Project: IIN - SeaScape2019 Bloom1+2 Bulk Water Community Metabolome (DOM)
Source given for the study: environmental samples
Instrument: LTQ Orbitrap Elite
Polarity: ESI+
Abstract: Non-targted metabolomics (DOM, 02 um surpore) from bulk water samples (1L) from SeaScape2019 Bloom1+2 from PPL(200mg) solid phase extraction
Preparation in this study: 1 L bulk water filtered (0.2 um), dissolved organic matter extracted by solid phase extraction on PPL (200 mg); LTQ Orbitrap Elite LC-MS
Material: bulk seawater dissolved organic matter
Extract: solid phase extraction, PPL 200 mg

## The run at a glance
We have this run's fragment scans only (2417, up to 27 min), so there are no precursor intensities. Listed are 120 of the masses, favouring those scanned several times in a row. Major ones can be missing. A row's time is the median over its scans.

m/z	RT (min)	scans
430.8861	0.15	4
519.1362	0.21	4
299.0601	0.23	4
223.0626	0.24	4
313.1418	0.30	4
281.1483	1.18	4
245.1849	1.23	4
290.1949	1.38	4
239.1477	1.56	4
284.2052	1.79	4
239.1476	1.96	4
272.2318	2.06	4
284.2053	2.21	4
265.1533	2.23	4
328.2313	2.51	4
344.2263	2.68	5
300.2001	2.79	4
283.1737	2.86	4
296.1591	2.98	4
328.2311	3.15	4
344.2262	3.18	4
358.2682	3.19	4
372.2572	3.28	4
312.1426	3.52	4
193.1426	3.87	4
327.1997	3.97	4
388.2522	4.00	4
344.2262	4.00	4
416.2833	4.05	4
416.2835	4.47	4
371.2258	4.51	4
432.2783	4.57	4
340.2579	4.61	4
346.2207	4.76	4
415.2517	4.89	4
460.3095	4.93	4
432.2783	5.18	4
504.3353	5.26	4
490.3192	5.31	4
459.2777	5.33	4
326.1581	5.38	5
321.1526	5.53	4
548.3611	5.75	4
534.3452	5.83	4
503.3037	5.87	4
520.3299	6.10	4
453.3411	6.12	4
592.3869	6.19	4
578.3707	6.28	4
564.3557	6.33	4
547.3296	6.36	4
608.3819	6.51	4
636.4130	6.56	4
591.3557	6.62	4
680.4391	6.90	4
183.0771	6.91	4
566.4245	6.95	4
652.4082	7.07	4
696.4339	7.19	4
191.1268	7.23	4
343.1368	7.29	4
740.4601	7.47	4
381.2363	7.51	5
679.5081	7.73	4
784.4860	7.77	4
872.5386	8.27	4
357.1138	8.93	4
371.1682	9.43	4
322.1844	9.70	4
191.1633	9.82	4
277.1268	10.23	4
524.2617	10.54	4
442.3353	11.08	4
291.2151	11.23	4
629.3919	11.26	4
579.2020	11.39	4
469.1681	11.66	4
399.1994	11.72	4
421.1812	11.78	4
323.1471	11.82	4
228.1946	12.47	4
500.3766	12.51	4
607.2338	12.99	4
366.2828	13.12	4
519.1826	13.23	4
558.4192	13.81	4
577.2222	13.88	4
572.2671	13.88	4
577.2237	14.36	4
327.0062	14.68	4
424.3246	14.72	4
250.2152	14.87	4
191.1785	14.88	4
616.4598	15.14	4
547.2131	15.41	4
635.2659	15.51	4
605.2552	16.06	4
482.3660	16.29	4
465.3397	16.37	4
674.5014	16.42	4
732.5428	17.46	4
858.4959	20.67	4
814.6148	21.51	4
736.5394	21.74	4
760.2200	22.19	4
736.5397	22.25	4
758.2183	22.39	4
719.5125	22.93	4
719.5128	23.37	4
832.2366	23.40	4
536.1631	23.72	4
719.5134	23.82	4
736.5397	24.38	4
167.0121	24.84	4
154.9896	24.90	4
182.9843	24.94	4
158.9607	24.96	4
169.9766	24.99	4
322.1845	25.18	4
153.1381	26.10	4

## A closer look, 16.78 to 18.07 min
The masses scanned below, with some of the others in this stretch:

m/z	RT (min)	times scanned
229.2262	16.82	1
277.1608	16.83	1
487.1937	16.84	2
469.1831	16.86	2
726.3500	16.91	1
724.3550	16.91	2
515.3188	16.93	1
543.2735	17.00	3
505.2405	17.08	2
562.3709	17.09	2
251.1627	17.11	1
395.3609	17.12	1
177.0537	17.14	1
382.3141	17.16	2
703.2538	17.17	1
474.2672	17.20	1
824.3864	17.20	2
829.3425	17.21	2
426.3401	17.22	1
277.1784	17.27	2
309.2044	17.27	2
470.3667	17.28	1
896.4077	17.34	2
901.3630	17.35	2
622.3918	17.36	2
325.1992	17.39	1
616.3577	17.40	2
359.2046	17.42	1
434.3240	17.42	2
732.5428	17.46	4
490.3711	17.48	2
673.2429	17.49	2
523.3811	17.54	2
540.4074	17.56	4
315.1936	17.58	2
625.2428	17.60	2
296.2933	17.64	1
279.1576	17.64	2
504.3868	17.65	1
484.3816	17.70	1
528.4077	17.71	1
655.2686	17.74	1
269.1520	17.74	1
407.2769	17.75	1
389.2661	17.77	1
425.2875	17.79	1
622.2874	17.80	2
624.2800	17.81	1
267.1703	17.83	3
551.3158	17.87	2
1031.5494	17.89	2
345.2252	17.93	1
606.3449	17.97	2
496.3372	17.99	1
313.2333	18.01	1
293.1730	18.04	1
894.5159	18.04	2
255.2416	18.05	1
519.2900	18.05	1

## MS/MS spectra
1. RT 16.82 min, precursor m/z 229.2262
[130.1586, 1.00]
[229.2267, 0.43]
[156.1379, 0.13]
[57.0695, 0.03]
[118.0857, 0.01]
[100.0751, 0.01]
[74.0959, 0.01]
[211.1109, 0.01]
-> C13H29N2O+; most likely C13H28N2O as [M+H]+. No structure assigned.
Possible structures for C13H28N2O [M+H]+ (probability): 1,1,3-tributylurea, CCCCNC(=O)N(CCCC)CCCC: 0.22 | other: 0.78

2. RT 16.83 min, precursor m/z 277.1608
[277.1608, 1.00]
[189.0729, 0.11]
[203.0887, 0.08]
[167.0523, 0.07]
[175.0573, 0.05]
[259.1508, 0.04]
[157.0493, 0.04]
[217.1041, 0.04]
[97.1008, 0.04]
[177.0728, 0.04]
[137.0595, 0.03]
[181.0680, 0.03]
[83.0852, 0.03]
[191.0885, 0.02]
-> Precursor loses H2O to 259.1508. Assigned product ions: 203.0887 C13H15S+, 189.0729 C12H13S+. Best ion formula, uncertain: C17H25OS+.

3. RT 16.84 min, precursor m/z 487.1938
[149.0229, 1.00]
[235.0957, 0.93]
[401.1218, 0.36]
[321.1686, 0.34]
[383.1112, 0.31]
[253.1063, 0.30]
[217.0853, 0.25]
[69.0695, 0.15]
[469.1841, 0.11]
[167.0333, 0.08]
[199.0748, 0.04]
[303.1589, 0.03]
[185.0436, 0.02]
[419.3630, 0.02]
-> The ion is C26H31O9+.

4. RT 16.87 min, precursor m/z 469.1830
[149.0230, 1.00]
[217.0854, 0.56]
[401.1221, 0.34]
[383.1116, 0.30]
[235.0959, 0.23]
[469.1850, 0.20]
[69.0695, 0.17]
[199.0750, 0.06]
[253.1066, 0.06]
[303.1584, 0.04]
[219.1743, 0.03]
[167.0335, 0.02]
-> Best ion formula, uncertain: C26H29O8+.

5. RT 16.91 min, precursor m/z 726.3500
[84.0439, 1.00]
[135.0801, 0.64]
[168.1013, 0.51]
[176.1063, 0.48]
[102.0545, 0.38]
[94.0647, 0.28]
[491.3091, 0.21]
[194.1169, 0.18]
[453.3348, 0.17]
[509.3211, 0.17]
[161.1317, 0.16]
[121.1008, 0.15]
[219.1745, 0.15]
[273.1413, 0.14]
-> By mass alone: 168.1013 C9H14NO2+, 135.0801 C9H11O+, 102.0545 C4H8NO2+, 94.0647 C6H8N+, 84.0439 C4H6NO+. Formula: undetermined. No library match.

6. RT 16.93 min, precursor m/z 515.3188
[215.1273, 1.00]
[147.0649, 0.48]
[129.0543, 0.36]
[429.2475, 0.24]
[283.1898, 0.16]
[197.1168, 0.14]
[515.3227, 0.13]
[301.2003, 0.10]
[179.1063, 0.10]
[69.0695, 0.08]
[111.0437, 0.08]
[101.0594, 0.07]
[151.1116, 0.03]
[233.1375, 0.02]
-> By mass alone: 147.0649 C6H11O4+, 129.0543 C6H9O3+, 111.0437 C6H7O2+, 101.0594 C5H9O2+, 69.0695 C5H9+. Tentative formulas, best first: C27H47O9+, score 0.87. If right, neutral C27H46O9, [M+H]+. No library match.

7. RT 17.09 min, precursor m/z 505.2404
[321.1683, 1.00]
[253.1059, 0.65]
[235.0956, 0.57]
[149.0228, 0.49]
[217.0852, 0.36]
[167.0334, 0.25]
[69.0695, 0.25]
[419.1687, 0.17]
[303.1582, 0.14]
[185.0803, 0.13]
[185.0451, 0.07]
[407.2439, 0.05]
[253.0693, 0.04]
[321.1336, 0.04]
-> Best ion formula, uncertain: C27H37O9+.

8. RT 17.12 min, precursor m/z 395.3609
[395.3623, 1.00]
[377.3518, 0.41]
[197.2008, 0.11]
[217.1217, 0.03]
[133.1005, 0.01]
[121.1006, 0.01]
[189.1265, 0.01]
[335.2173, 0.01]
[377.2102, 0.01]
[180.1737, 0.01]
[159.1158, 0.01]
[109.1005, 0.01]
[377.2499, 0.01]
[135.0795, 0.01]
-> Best ion formula, uncertain: C24H47N2O2+.

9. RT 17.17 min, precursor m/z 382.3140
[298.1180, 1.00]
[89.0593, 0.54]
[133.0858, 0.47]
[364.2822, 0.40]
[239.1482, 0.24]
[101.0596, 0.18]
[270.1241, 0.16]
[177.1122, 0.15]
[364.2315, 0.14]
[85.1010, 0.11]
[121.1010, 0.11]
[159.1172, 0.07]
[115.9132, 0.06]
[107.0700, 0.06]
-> Fragment formulas: 239.1482 C10H23O6+, 133.0858 C6H13O3+, 89.0593 C4H9O2+. Best ion formula, uncertain: C19H44NO6+.
Possible structures for C19H40O6 [M+NH4]+ (probability): 3,6,9,12,15-Pentaoxatetracosan-1-ol, CCCCCCCCCOCCOCCOCCOCCOCCO: 0.18 | other: 0.82

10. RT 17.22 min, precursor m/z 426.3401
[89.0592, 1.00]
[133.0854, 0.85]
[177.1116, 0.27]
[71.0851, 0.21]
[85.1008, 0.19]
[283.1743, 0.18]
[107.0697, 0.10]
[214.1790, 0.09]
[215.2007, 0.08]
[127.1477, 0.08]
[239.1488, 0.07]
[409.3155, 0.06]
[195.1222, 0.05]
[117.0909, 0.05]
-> Fragments: 177.1116 C8H17O4+, 133.0854 C6H13O3+, 89.0592 C4H9O2+, 71.0851 C5H11+. [M+NH4]+ of C21H44O7; a weak lead is CCCCCCCCCOCCOCCOCCOCCOCCOCCO or something close to it. Likely class: Organooxygen compounds.
Possible structures for C21H44O7 [M+NH4]+ (probability): CCCCCCCCCOCCOCCOCCOCCOCCOCCO: 0.37 | CC(C)CCCCCCOCCOCCOCCOCCOCCOCCO (in silico): 0.04 | other: 0.59

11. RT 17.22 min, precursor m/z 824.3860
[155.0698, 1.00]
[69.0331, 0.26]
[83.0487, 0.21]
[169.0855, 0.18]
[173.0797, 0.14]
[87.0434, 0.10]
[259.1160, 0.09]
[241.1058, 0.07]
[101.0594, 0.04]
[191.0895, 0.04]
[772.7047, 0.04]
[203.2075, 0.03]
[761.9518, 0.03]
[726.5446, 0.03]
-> C37H62NO19+; most likely C37H58O19 as [M+NH4]+. No structure assigned.
Possible structures for C37H58O19 [M+NH4]+ (probability): COC(=O)CC(C)OC(=O)CC(C)OC(=O)CC(C)OC(=O)CC(C)OC(=O)CC(C)OC(=O)CC(C)OC(=O)CC(C)OC(=O)CC(C)OC(=O)CC(C)O (in silico): 0.10 | other: 0.90

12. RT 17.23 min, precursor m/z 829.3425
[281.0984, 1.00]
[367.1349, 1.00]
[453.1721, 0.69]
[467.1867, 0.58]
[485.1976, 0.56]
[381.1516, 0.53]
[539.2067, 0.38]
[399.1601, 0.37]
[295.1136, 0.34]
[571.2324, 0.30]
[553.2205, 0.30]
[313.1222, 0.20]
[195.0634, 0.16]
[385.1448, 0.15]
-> Comes out with scan 11, and together they fit one molecule, C37H58O19, as [M+NH4]+ there and [M+Na]+ here. That would make the ion C37H58NaO19+.

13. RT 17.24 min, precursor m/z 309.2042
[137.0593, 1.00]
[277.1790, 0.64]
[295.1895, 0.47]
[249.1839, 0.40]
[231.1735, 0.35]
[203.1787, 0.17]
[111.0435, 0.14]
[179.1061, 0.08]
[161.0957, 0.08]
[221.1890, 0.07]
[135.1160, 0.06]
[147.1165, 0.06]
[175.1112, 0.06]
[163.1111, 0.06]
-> Precursor loses CH4O to 277.1790, C2H4O2 to 249.1839. C18H29O4+; most likely C18H28O4 as [M+H]+. No structure assigned.

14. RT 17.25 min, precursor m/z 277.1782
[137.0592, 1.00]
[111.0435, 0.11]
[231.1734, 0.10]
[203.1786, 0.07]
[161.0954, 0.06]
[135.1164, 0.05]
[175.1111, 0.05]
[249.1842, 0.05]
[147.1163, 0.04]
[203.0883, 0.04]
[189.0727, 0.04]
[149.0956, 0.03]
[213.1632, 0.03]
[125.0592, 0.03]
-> The ion is C17H25O3+.

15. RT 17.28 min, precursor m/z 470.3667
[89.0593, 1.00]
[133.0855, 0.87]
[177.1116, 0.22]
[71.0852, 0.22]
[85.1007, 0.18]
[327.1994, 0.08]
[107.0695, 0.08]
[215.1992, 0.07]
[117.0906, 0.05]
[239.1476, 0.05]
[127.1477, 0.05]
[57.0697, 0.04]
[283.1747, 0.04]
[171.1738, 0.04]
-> Tentatively CCCCCCCCCOCCOCCOCCOCCOCCOCCOCCO (C23H48O8, [M+NH4]+). Likely class: Organooxygen compounds.
Possible structures for C23H48O8 [M+NH4]+ (probability): CCCCCCCCCOCCOCCOCCOCCOCCOCCOCCO: 0.60 | other: 0.40

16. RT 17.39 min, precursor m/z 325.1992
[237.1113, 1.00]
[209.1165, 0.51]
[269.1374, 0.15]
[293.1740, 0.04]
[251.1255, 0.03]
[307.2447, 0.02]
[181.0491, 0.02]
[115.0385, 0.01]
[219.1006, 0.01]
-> Precursor loses C4H8 to 269.1374. C18H29O5+; most likely C18H28O5 as [M+H]+. No structure assigned.

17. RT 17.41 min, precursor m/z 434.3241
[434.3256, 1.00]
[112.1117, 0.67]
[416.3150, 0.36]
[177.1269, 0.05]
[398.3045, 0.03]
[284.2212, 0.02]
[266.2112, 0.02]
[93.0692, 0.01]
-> Peaks explained: 416.3150 C26H42NO3+, 177.1269 C12H17O+, 112.1117 C7H14N+. The ion is C26H44NO4+. Likely class: Steroids and steroid derivatives.

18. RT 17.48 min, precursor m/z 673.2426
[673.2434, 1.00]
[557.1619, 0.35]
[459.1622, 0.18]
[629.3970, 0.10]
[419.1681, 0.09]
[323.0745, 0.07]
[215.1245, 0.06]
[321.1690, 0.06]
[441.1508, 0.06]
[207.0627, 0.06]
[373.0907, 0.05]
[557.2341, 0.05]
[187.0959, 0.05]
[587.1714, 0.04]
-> Fragment formulas: 557.1619 C26H30NaO12+, 441.1508 C22H26NaO8+, 419.1681 C22H27O8+, 323.0745 C15H15O8+, 321.1690 C18H25O5+, 215.1245 C9H20NaO4+. C32H42NaO14+; most likely C32H42O14 as [M+Na]+. No structure assigned.

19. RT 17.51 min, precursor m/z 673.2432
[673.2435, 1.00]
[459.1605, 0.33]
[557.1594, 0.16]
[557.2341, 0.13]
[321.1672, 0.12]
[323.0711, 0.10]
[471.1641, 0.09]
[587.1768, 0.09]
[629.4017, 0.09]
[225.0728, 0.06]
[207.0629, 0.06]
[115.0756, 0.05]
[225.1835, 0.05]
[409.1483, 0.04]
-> Assigned ions: 557.2341 C28H38NaO10+, 557.1594 C26H30NaO12+, 471.1641 C25H27O9+, 459.1605 C22H28NaO9+, 225.0728 C9H14NaO5+, 207.0629 C9H12NaO4+. Best ion formula, uncertain: C32H42NaO14+.

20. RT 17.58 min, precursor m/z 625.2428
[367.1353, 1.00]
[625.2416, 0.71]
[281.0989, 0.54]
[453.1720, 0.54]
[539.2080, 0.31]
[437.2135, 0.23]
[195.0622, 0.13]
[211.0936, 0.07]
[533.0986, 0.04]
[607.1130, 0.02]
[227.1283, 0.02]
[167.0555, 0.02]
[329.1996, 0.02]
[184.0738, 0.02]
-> Tentatively CC1CC(=O)OC(C)CC(=O)OC(C)CC(=O)OC(C)CC(=O)OC(C)CC(=O)OC(C)CC(=O)OC(C)CC(=O)O1 (C28H42O14, [M+Na]+). Likely class: Carboxylic acids and derivatives.
Possible structures for C28H42O14 [M+Na]+ (probability): CC1CC(=O)OC(C)CC(=O)OC(C)CC(=O)OC(C)CC(=O)OC(C)CC(=O)OC(C)CC(=O)OC(C)CC(=O)O1: 0.56 | CCC1OC(=O)C(CC)OC(=O)C(CC)OC(=O)C(CC)OC(=O)C(CC)OC(=O)C(CC)OC(=O)C(CC)OC1=O: 0.06 | other: 0.38

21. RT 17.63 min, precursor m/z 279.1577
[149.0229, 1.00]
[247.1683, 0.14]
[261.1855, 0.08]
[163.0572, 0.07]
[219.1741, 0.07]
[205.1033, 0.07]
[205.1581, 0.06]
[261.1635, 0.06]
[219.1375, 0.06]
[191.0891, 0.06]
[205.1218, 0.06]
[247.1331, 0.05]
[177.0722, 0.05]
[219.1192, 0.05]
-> Peaks explained: 205.1581 C14H21O+, 149.0229 C8H5O3+. C16H23O4+; most likely C16H22O4 as [M+H]+. No structure assigned. Likely class: Benzene and substituted derivatives.
Possible structures for C16H22O4 [M+H]+ (probability): Dibutyl phthalate, CCCCOC(=O)c1ccccc1C(=O)OCCCC: 0.10 | Octyl hydrogen phthalate, CCCCCCCCOC(=O)c1ccccc1C(=O)O: 0.06 | Diisobutyl phthalate, CC(C)COC(=O)c1ccccc1C(=O)OCC(C)C: 0.05 | other: 0.79

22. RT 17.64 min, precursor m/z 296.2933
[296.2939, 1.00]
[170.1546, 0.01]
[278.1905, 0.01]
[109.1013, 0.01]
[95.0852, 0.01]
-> Assigned product ions: 109.1013 C8H13+, 95.0852 C7H11+. Best ion formula, uncertain: C19H38NO+.

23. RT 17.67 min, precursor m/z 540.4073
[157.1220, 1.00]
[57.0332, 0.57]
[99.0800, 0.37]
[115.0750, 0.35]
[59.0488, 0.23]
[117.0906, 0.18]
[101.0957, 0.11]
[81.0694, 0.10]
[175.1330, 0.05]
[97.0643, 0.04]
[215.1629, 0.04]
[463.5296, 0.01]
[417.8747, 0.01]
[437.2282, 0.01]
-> C27H58NO9+; most likely C27H54O9 as [M+NH4]+. No structure assigned. Likely class: Organooxygen compounds.
Possible structures for C27H54O9 [M+NH4]+ (probability): C=CCOCC(C)OCC(C)OCC(C)OCC(C)OCC(C)OCC(C)OCC(C)OCC(C)O (in silico): 0.19 | C=CCOC(C)COC(C)COC(C)COC(C)COC(C)COC(C)COC(C)COC(C)CO (in silico): 0.03 | other: 0.78

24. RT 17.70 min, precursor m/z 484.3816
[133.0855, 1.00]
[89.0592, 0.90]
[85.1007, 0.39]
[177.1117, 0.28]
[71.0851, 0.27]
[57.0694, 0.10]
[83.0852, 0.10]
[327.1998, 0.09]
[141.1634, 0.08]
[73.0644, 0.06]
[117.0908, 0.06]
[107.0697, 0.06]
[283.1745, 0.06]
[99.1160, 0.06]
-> Fragments: 177.1117 C8H17O4+, 133.0855 C6H13O3+, 89.0592 C4H9O2+, 85.1007 C6H13+. [M+NH4]+ of C24H50O8; a weak lead is CCCCCCCCCCOCCOCCOCCOCCOCCOCCOCCO or something close to it. Likely class: Organooxygen compounds.

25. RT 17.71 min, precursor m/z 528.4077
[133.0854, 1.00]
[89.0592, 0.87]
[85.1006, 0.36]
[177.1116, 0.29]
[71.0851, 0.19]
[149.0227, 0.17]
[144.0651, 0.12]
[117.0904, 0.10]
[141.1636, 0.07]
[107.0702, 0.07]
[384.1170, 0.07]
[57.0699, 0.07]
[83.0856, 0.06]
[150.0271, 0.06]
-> Assigned product ions: 177.1116 C8H17O4+, 133.0854 C6H13O3+, 89.0592 C4H9O2+, 85.1006 C6H13+. [M+NH4]+ of C26H54O9; a weak lead is CCCCCCCCCCOCCOCCOCCOCCOCCOCCOCCOCCO or something close to it. Likely class: Organooxygen compounds.

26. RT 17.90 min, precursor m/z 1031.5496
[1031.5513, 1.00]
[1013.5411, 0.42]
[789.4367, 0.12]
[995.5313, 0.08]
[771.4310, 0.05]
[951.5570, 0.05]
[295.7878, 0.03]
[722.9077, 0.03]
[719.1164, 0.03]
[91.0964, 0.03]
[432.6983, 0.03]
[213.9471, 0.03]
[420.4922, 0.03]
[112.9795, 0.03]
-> Precursor loses H2O to 1013.5411, 2 H2O to 995.5313. Formula: undetermined. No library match.

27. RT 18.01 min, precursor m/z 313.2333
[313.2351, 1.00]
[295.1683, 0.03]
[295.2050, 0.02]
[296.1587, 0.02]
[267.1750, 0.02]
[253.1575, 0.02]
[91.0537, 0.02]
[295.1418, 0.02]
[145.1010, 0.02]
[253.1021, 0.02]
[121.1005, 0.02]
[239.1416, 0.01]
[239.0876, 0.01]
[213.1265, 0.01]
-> The ion is C16H34NaO4+. Another ion of the same compound would help confirm this.

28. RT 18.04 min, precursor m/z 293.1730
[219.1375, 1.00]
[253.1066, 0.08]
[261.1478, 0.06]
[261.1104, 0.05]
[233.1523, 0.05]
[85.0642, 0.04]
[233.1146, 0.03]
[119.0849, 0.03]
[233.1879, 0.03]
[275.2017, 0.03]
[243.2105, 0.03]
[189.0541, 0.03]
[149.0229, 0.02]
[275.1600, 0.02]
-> C17H25O4+; most likely C17H24O4 as [M+H]+. No structure assigned.

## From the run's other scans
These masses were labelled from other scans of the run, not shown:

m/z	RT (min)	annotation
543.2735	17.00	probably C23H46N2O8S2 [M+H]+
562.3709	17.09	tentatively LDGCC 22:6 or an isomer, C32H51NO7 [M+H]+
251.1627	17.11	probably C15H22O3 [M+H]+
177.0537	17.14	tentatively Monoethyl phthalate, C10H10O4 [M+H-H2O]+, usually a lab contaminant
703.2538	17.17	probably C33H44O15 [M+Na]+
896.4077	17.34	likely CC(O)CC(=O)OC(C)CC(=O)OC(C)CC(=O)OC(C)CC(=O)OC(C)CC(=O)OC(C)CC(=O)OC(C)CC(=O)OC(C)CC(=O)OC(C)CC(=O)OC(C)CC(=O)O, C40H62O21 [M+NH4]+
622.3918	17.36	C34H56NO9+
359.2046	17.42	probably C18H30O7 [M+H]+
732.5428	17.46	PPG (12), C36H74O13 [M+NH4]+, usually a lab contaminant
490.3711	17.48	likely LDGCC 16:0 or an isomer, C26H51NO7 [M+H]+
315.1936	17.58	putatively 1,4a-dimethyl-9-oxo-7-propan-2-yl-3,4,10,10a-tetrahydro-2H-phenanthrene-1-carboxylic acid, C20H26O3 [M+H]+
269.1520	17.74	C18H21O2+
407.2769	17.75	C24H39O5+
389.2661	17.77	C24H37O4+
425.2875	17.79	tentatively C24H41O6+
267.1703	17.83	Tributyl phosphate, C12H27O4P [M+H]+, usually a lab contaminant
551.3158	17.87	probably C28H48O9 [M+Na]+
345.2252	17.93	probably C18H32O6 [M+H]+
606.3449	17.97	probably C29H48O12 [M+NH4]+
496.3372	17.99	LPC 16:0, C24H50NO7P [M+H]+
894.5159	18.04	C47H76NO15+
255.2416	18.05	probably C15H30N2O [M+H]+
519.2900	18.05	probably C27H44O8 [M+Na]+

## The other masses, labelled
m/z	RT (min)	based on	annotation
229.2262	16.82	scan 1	probably C13H28N2O [M+H]+
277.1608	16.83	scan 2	tentatively C17H25OS+
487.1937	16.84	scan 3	C26H31O9+
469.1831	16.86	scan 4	tentatively C26H29O8+
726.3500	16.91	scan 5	unassigned
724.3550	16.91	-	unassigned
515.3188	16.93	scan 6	unassigned
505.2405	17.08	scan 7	tentatively C27H37O9+
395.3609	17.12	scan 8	tentatively C24H47N2O2+
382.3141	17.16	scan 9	tentatively C19H44NO6+
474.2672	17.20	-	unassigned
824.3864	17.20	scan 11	probably C37H58O19 [M+NH4]+
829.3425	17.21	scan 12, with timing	probably [M+Na]+ of the molecule that gives 824.3864 (C37H58O19)
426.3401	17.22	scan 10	tentatively CCCCCCCCCOCCOCCOCCOCCOCCOCCO or an isomer, C21H44O7 [M+NH4]+, usually a lab contaminant
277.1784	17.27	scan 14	C17H25O3+
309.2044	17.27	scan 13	probably C18H28O4 [M+H]+
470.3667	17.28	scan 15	tentatively CCCCCCCCCOCCOCCOCCOCCOCCOCCOCCO, C23H48O8 [M+NH4]+, usually a lab contaminant
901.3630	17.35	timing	probably [M+Na]+ of the molecule that gives 896.4077 (C40H62O21)
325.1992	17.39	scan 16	probably C18H28O5 [M+H]+
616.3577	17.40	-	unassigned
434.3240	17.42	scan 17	C26H44NO4+
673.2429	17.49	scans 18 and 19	probably C32H42O14 [M+Na]+
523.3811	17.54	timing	probably [M+H]+ of the molecule that gives 540.4074 (C27H54O9)
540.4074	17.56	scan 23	probably C27H54O9 [M+NH4]+
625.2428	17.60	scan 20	tentatively CC1CC(=O)OC(C)CC(=O)OC(C)CC(=O)OC(C)CC(=O)OC(C)CC(=O)OC(C)CC(=O)OC(C)CC(=O)O1, C28H42O14 [M+Na]+, usually a lab contaminant
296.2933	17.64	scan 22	tentatively C19H38NO+
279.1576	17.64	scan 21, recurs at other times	probably C16H22O4 [M+H]+ (perhaps background, or a peak's tail)
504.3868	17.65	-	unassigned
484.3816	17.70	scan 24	tentatively CCCCCCCCCCOCCOCCOCCOCCOCCOCCOCCO or an isomer, C24H50O8 [M+NH4]+, usually a lab contaminant
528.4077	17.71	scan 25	tentatively CCCCCCCCCCOCCOCCOCCOCCOCCOCCOCCOCCO or an isomer, C26H54O9 [M+NH4]+, usually a lab contaminant
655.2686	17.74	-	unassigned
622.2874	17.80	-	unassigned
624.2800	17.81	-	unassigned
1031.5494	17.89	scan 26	unassigned
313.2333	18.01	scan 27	probably C16H34NaO4+
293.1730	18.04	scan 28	probably C17H24O4 [M+H]+

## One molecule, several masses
- At 17.20 min, 2 masses probably come from one molecule, C37H58O19: 824.3864 [M+NH4]+ and 829.3425 [M+Na]+.
- At 17.34 min, 2 masses probably come from one molecule, likely CC(O)CC(=O)OC(C)CC(=O)OC(C)CC(=O)OC(C)CC(=O)OC(C)CC(=O)OC(C)CC(=O)OC(C)CC(=O)OC(C)CC(=O)OC(C)CC(=O)OC(C)CC(=O)O (C40H62O21): 896.4077 [M+NH4]+ and 901.3630 [M+Na]+.
- At 17.56 min, 2 masses probably come from one molecule, C27H54O9: 540.4074 [M+NH4]+ and 523.3811 [M+H]+.